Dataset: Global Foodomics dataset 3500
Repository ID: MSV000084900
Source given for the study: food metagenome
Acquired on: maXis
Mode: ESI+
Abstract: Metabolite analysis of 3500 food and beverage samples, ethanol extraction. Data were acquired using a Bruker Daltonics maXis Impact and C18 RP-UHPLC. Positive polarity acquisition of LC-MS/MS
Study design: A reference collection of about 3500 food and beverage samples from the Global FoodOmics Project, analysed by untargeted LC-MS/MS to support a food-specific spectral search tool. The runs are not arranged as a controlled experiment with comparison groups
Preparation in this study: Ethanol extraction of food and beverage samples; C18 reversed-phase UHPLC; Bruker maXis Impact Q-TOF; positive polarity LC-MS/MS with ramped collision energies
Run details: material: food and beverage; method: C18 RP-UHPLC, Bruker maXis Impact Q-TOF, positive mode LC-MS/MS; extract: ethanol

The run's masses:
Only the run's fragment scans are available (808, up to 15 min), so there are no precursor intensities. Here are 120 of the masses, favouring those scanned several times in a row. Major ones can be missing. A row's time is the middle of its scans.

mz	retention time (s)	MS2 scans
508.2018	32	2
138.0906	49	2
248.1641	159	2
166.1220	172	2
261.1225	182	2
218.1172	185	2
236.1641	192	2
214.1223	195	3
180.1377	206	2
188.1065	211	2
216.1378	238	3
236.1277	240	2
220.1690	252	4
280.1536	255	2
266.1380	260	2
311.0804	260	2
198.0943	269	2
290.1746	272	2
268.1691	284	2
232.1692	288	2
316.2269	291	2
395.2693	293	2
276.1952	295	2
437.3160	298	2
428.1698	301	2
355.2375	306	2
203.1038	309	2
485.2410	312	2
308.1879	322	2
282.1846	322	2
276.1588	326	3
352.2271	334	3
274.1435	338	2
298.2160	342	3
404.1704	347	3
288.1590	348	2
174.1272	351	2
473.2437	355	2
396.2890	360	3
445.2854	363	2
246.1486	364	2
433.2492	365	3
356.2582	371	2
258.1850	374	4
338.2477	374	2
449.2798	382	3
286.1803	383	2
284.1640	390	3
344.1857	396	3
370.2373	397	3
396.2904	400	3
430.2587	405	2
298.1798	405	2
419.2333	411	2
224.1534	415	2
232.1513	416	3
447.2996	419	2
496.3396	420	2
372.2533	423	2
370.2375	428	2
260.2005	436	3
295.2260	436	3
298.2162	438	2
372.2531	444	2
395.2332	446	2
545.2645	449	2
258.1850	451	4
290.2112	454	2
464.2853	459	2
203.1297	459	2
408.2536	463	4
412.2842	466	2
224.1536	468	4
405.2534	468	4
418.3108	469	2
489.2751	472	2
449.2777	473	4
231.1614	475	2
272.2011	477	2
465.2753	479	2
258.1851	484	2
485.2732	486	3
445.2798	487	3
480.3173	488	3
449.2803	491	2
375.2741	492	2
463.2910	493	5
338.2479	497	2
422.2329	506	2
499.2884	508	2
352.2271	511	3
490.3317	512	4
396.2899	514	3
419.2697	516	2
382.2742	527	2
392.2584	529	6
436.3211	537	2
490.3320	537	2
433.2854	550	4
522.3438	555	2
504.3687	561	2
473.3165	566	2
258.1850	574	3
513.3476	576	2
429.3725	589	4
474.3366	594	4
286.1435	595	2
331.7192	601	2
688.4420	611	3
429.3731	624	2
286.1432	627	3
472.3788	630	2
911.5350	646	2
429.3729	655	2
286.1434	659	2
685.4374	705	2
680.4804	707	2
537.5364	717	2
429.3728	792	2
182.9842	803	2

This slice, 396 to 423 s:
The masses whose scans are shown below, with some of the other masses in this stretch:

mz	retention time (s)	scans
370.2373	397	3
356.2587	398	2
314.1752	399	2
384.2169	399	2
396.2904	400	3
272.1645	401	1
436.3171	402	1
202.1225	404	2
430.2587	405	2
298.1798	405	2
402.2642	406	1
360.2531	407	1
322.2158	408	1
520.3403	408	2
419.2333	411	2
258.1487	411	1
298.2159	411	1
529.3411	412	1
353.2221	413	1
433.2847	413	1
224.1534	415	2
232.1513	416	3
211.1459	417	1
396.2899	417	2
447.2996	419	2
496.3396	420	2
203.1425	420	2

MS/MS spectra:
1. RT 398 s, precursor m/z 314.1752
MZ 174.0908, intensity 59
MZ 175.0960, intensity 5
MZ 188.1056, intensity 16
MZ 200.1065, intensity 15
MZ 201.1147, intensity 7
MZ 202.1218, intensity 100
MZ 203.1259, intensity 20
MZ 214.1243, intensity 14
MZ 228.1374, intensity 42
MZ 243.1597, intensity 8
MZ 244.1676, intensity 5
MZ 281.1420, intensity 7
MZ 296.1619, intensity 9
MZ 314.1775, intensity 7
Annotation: The ion is C19H24NO3+. Estimated probability 0.93.

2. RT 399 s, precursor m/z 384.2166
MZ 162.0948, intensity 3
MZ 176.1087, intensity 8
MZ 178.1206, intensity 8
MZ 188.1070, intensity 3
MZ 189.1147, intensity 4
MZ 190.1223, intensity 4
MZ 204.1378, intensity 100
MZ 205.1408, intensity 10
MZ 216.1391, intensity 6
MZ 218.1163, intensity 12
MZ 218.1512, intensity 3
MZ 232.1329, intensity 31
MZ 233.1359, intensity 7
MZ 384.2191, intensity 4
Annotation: Tentative composition C23H30NO4+. Estimated probability 0.56.

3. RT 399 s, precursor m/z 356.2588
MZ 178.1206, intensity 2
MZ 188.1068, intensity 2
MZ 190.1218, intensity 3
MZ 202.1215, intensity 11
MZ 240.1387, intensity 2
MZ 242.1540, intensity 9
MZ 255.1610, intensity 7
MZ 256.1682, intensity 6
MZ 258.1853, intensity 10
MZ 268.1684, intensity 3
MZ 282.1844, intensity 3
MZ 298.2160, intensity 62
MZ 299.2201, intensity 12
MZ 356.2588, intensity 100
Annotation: Likely formula C23H33NO2 ([M+H]+, ion C23H34NO2+). Estimated probability 0.73.

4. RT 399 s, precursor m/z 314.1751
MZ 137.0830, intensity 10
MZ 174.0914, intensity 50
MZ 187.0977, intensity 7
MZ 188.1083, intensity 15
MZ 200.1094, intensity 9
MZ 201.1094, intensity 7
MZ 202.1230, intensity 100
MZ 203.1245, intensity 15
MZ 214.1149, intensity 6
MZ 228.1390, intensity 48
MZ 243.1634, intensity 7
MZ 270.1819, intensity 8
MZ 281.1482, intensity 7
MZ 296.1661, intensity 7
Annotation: The ion is C19H24NO3+. This scan alone may not settle the call. Estimated probability 0.97.

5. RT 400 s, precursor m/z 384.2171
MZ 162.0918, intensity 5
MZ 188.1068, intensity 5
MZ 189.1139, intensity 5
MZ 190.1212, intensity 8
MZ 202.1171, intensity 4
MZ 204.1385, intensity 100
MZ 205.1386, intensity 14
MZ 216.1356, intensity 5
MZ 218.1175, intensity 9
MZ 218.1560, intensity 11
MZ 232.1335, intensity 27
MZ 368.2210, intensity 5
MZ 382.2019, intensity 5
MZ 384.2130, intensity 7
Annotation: Fragment formulas: 232.1335 C14H18NO2+, 204.1385 C13H18NO+. Tentative composition C23H30NO4+. Estimated probability 0.56.

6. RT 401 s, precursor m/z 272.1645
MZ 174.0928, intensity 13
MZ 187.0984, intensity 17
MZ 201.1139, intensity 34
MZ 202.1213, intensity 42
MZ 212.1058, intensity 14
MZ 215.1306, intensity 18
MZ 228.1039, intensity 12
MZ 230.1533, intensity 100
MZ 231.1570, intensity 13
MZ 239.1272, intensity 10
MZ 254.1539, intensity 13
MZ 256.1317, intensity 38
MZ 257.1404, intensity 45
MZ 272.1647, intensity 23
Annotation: Assigned product ions: 256.1317 C16H18NO2+, 230.1533 C15H20NO+, 212.1058 C14H14NO+. The ion is C17H22NO2+. Estimated probability 1.00.

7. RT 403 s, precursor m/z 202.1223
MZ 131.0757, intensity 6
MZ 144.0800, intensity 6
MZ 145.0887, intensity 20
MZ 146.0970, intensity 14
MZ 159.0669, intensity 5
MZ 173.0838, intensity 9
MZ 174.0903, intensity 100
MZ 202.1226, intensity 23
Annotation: The ion is C13H16NO+. Estimated probability 1.00. Likely class: Quinolines and derivatives.

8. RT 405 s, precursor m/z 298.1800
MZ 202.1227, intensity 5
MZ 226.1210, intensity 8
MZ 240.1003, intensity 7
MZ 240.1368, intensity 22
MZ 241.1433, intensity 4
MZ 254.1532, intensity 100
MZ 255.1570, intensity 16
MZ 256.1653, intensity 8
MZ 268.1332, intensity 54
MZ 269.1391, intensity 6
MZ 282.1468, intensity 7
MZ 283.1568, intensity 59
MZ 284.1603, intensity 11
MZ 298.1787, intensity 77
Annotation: The ion is C19H24NO2+. Estimated probability 0.98.

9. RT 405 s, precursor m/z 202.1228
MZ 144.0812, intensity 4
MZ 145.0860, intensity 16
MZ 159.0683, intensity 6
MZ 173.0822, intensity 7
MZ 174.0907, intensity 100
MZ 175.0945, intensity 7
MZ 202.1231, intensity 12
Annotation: Peaks explained: 174.0907 C11H12NO+, 144.0812 C10H10N+. The ion is C13H16NO+. Estimated probability 1.00. Likely class: Quinolines and derivatives.

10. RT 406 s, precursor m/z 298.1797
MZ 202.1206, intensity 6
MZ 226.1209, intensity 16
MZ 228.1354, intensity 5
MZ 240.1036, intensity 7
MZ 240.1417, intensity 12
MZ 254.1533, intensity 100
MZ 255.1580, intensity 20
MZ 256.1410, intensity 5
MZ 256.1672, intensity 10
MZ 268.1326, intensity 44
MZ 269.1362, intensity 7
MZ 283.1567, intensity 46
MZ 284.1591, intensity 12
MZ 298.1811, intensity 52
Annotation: The ion is C19H24NO2+. Estimated probability 0.98.

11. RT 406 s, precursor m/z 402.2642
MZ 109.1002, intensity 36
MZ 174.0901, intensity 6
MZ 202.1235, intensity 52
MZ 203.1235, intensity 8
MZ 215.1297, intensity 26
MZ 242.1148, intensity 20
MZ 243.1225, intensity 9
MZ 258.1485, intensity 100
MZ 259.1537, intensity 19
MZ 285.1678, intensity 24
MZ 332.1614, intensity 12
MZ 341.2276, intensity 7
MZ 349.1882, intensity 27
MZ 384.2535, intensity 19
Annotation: Peaks explained: 384.2535 C24H34NO3+, 258.1485 C16H20NO2+, 242.1148 C15H16NO2+, 109.1002 C8H13+. Tentative composition C24H36NO4+. Estimated probability 0.61.

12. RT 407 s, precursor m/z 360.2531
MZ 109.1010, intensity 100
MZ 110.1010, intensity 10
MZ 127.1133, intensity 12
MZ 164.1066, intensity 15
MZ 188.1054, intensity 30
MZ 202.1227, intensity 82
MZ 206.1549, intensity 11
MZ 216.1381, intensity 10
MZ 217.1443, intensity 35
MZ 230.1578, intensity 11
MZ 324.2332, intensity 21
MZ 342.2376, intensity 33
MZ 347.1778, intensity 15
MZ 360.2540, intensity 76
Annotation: Tentative composition C22H34NO3+. Estimated probability 0.83.

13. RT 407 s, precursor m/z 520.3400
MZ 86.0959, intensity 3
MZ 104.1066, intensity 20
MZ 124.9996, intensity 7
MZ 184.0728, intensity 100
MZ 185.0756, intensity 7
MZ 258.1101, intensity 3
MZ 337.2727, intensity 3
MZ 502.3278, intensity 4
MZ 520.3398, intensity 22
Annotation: [M+H]+ of LPC 18:2, C26H50NO7P (rule-based lipid annotation). Double-bond position and branching are not determined.

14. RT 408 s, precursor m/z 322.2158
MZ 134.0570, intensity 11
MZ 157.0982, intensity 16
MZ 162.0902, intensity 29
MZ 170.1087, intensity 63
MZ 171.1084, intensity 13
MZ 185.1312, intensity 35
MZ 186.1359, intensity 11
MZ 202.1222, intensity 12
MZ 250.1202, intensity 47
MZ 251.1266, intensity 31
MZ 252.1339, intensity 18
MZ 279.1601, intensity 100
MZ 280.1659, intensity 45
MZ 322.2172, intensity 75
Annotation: Tentative composition C22H28NO+. Estimated probability 0.57.
Structure candidates for C22H27NO [M+H]+, most likely first:
- 2-(3-tert-butylphenyl)-7-methoxy-4-propan-2-yl-1H-indole, COc1ccc(C(C)C)c2cc(-c3cccc(C(C)(C)C)c3)[nH]c12 (5%)
- CC=CC=Nc1cc(-c2cccc(CC(C)C)c2OC)ccc1C (5%)
- 2-(4-methoxy-3,5-dipropylphenyl)-3-methyl-1H-indole, CCCc1cc(-c2[nH]c3ccccc3c2C)cc(CCC)c1OC (4%)
- something else (86%)

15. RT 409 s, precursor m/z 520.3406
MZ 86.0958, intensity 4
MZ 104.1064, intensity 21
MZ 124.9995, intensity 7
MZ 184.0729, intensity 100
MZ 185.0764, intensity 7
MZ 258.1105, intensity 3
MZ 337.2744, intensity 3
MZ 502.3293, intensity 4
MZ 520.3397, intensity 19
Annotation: Peaks explained: 184.0729 C5H15NO4P+, 104.1064 C5H14NO+. Lipid: LPC 18:2 (C26H50NO7P, [M+H]+).

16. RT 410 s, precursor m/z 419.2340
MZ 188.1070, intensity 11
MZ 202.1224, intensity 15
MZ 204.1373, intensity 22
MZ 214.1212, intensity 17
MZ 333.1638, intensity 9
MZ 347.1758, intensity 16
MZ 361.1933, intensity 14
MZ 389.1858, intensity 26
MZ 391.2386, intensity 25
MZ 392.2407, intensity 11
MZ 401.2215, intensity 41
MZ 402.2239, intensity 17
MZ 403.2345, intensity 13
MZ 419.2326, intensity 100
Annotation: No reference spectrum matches. Candidate ion formulas, none certain: C26H31N2O3+ 0.41. Neutral losses: H2O to 401.2215, CO to 391.2386.

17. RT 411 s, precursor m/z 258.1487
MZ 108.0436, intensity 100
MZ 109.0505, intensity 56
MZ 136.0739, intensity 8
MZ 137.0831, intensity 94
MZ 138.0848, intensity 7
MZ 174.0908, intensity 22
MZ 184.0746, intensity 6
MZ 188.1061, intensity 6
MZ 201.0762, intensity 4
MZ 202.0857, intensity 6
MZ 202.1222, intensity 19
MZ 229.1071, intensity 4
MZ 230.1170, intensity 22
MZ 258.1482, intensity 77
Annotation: Tentatively 4-ethoxy-N-(4-ethoxyphenyl)aniline, CCOc1ccc(Nc2ccc(OCC)cc2)cc1 (C16H19NO2, [M+H]+). Estimated probability 0.65. Likely class: Phenol ethers.
Structure candidates for C16H19NO2 [M+H]+, most likely first:
- 4-ethoxy-N-(4-ethoxyphenyl)aniline, CCOc1ccc(Nc2ccc(OCC)cc2)cc1 (65%)
- 3-ethoxy-N-(4-ethoxyphenyl)aniline, CCOc1ccc(Nc2cccc(OCC)c2)cc1 (19%)
- something else (16%)

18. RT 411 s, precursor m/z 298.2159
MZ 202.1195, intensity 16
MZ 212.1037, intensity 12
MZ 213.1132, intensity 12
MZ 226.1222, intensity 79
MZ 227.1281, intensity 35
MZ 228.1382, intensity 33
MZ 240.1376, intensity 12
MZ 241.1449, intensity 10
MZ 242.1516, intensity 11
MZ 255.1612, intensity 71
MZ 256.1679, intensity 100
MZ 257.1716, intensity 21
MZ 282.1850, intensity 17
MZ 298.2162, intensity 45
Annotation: Tentative composition C20H28NO+. Estimated probability 0.61.
Structure candidates for C20H27NO [M+H]+, most likely first:
- 3-(diethylamino)-2-methyl-4-phenyl-6-propan-2-ylphenol, CCN(CC)c1c(-c2ccccc2)cc(C(C)C)c(O)c1C (14%)
- something else (86%)

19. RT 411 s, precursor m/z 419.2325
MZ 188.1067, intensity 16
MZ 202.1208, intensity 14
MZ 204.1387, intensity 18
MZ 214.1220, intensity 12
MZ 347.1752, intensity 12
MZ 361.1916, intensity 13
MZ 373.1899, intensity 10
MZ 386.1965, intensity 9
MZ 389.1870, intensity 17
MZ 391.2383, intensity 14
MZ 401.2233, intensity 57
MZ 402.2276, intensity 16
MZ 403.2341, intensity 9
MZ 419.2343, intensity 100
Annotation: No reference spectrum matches. Candidate ion formulas, none certain: C26H31N2O3+ 0.82; C23H32FN2O4+ 0.15. Top candidate: [M+H]+ of C26H30N2O3. Neutral losses: H2O to 401.2233, CO to 391.2383, C2H6O to 373.1899.

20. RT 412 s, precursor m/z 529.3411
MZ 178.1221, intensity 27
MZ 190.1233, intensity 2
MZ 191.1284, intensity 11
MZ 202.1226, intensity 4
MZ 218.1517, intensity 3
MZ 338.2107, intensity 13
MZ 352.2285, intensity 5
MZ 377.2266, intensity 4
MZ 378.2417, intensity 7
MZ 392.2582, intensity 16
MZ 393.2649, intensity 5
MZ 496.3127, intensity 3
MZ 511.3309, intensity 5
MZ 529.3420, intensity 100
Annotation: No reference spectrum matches. No confident formula. Neutral losses: H2O to 511.3309.

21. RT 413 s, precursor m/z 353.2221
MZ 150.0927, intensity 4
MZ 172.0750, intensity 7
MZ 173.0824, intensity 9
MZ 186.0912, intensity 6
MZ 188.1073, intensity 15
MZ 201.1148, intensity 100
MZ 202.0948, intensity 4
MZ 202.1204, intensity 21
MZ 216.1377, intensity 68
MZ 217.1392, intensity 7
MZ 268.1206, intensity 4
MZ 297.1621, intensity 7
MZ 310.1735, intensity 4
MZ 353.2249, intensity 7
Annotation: Fragments: 216.1377 C14H18NO+, 188.1073 C12H14NO+, 172.0750 C11H10NO+. Tentative composition C22H29N2O2+. Estimated probability 0.68.

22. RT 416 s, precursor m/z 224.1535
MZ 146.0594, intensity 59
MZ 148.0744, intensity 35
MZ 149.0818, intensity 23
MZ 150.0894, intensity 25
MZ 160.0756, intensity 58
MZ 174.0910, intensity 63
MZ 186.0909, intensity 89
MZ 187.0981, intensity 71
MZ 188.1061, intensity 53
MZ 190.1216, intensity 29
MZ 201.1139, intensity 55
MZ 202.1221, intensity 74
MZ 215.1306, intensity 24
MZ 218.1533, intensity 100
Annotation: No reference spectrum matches. No confident formula.

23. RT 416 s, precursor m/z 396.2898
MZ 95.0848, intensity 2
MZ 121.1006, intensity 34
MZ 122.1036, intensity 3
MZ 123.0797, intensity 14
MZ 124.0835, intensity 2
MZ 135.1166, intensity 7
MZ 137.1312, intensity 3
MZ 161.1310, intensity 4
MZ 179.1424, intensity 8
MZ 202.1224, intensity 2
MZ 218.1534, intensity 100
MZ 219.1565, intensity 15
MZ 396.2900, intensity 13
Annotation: Likely formula C26H37NO2 ([M+H]+, ion C26H38NO2+). Estimated probability 0.73.

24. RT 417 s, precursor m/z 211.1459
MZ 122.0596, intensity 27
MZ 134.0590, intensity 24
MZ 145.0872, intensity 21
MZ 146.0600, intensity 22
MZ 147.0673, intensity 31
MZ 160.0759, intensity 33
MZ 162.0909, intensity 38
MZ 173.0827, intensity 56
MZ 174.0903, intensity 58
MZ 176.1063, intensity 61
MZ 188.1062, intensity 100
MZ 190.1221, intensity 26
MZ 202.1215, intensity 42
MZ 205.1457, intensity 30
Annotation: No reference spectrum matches. No confident formula.

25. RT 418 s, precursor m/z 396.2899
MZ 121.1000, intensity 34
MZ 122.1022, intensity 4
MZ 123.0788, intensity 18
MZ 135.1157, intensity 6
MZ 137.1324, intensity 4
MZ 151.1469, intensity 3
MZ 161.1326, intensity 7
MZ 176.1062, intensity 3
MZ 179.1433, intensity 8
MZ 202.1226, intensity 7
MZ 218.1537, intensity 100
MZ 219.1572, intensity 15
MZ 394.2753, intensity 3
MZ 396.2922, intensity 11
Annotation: Assigned product ions: 218.1537 C14H20NO+, 121.1000 C9H13+. Likely formula C26H37NO2 ([M+H]+, ion C26H38NO2+). Estimated probability 0.73.

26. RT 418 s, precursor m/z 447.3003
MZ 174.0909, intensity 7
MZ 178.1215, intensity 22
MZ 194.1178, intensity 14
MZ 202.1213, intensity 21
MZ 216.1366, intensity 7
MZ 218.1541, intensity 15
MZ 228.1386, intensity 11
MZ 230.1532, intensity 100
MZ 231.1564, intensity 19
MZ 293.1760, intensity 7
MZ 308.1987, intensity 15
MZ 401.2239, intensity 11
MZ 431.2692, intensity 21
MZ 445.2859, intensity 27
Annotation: Likely formula C29H38N2O2 ([M+H]+, ion C29H39N2O2+). Estimated probability 0.78.

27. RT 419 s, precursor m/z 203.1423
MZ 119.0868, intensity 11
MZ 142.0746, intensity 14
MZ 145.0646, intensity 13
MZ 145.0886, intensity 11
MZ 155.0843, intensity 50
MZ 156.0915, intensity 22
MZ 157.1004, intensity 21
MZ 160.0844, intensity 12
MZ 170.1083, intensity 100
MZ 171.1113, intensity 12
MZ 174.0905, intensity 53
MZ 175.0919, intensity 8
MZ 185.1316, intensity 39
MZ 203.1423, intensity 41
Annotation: Likely formula C14H18O ([M+H]+, ion C14H19O+). Estimated probability 0.75.

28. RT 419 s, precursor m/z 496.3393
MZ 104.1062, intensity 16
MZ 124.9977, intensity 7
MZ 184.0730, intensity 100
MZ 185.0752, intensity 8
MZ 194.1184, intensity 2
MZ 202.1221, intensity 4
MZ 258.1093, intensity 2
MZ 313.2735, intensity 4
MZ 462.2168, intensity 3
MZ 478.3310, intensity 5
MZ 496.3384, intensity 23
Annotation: [M+H]+ of LPC 16:0, C24H50NO7P (rule-based lipid annotation). Branching and the place of the chain on the backbone are not determined.

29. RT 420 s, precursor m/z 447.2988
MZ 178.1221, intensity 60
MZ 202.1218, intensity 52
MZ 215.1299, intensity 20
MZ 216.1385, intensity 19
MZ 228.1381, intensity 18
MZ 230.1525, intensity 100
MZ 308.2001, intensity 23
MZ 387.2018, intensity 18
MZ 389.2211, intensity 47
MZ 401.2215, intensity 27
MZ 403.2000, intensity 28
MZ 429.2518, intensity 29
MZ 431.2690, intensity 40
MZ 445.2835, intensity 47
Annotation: Fragments: 230.1525 C15H20NO+, 178.1221 C11H16NO+. Likely formula C29H38N2O2 ([M+H]+, ion C29H39N2O2+). Estimated probability 0.77.

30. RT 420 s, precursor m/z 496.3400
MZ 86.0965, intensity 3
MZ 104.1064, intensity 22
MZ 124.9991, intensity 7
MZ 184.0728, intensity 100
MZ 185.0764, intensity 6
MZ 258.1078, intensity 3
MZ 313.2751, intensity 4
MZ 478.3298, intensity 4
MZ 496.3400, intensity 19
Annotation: lysophosphatidylcholine; LPC 16:0; C24H50NO7P; [M+H]+. Branching and the place of the chain on the backbone are not determined.

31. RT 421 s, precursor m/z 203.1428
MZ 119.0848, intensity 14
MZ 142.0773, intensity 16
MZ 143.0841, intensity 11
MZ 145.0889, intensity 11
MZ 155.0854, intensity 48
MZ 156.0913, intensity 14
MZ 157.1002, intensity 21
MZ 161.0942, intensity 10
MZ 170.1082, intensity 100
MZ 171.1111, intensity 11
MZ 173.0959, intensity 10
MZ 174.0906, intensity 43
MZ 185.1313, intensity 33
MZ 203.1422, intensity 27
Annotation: Fragments: 185.1313 C14H17+, 157.1002 C12H13+, 155.0854 C12H11+. Likely formula C14H18O ([M+H]+, ion C14H19O+). Estimated probability 0.76.

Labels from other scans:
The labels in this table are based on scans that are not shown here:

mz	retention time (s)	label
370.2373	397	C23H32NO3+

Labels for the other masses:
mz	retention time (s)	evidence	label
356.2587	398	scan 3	probably C23H33NO2 [M+H]+
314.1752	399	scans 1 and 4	C19H24NO3+
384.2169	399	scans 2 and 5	tentatively C23H30NO4+
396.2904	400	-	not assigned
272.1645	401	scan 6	C17H22NO2+
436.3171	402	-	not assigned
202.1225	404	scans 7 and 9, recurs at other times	C13H16NO+ (perhaps background, or a peak's tail)
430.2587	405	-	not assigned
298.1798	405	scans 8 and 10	C19H24NO2+
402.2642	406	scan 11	tentatively C24H36NO4+
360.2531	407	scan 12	tentatively C22H34NO3+
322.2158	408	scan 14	tentatively C22H28NO+
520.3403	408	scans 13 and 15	LPC 18:2, C26H50NO7P [M+H]+
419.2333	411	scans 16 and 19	not assigned
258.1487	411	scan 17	tentatively 4-ethoxy-N-(4-ethoxyphenyl)aniline, C16H19NO2 [M+H]+
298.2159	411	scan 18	tentatively C20H28NO+
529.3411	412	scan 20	not assigned
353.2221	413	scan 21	tentatively C22H29N2O2+
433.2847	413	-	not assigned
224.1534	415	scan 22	not assigned
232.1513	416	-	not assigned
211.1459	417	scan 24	not assigned
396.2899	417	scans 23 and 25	probably C26H37NO2 [M+H]+
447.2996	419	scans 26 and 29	probably C29H38N2O2 [M+H]+
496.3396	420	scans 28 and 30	LPC 16:0, C24H50NO7P [M+H]+
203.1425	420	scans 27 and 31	probably C14H18O [M+H]+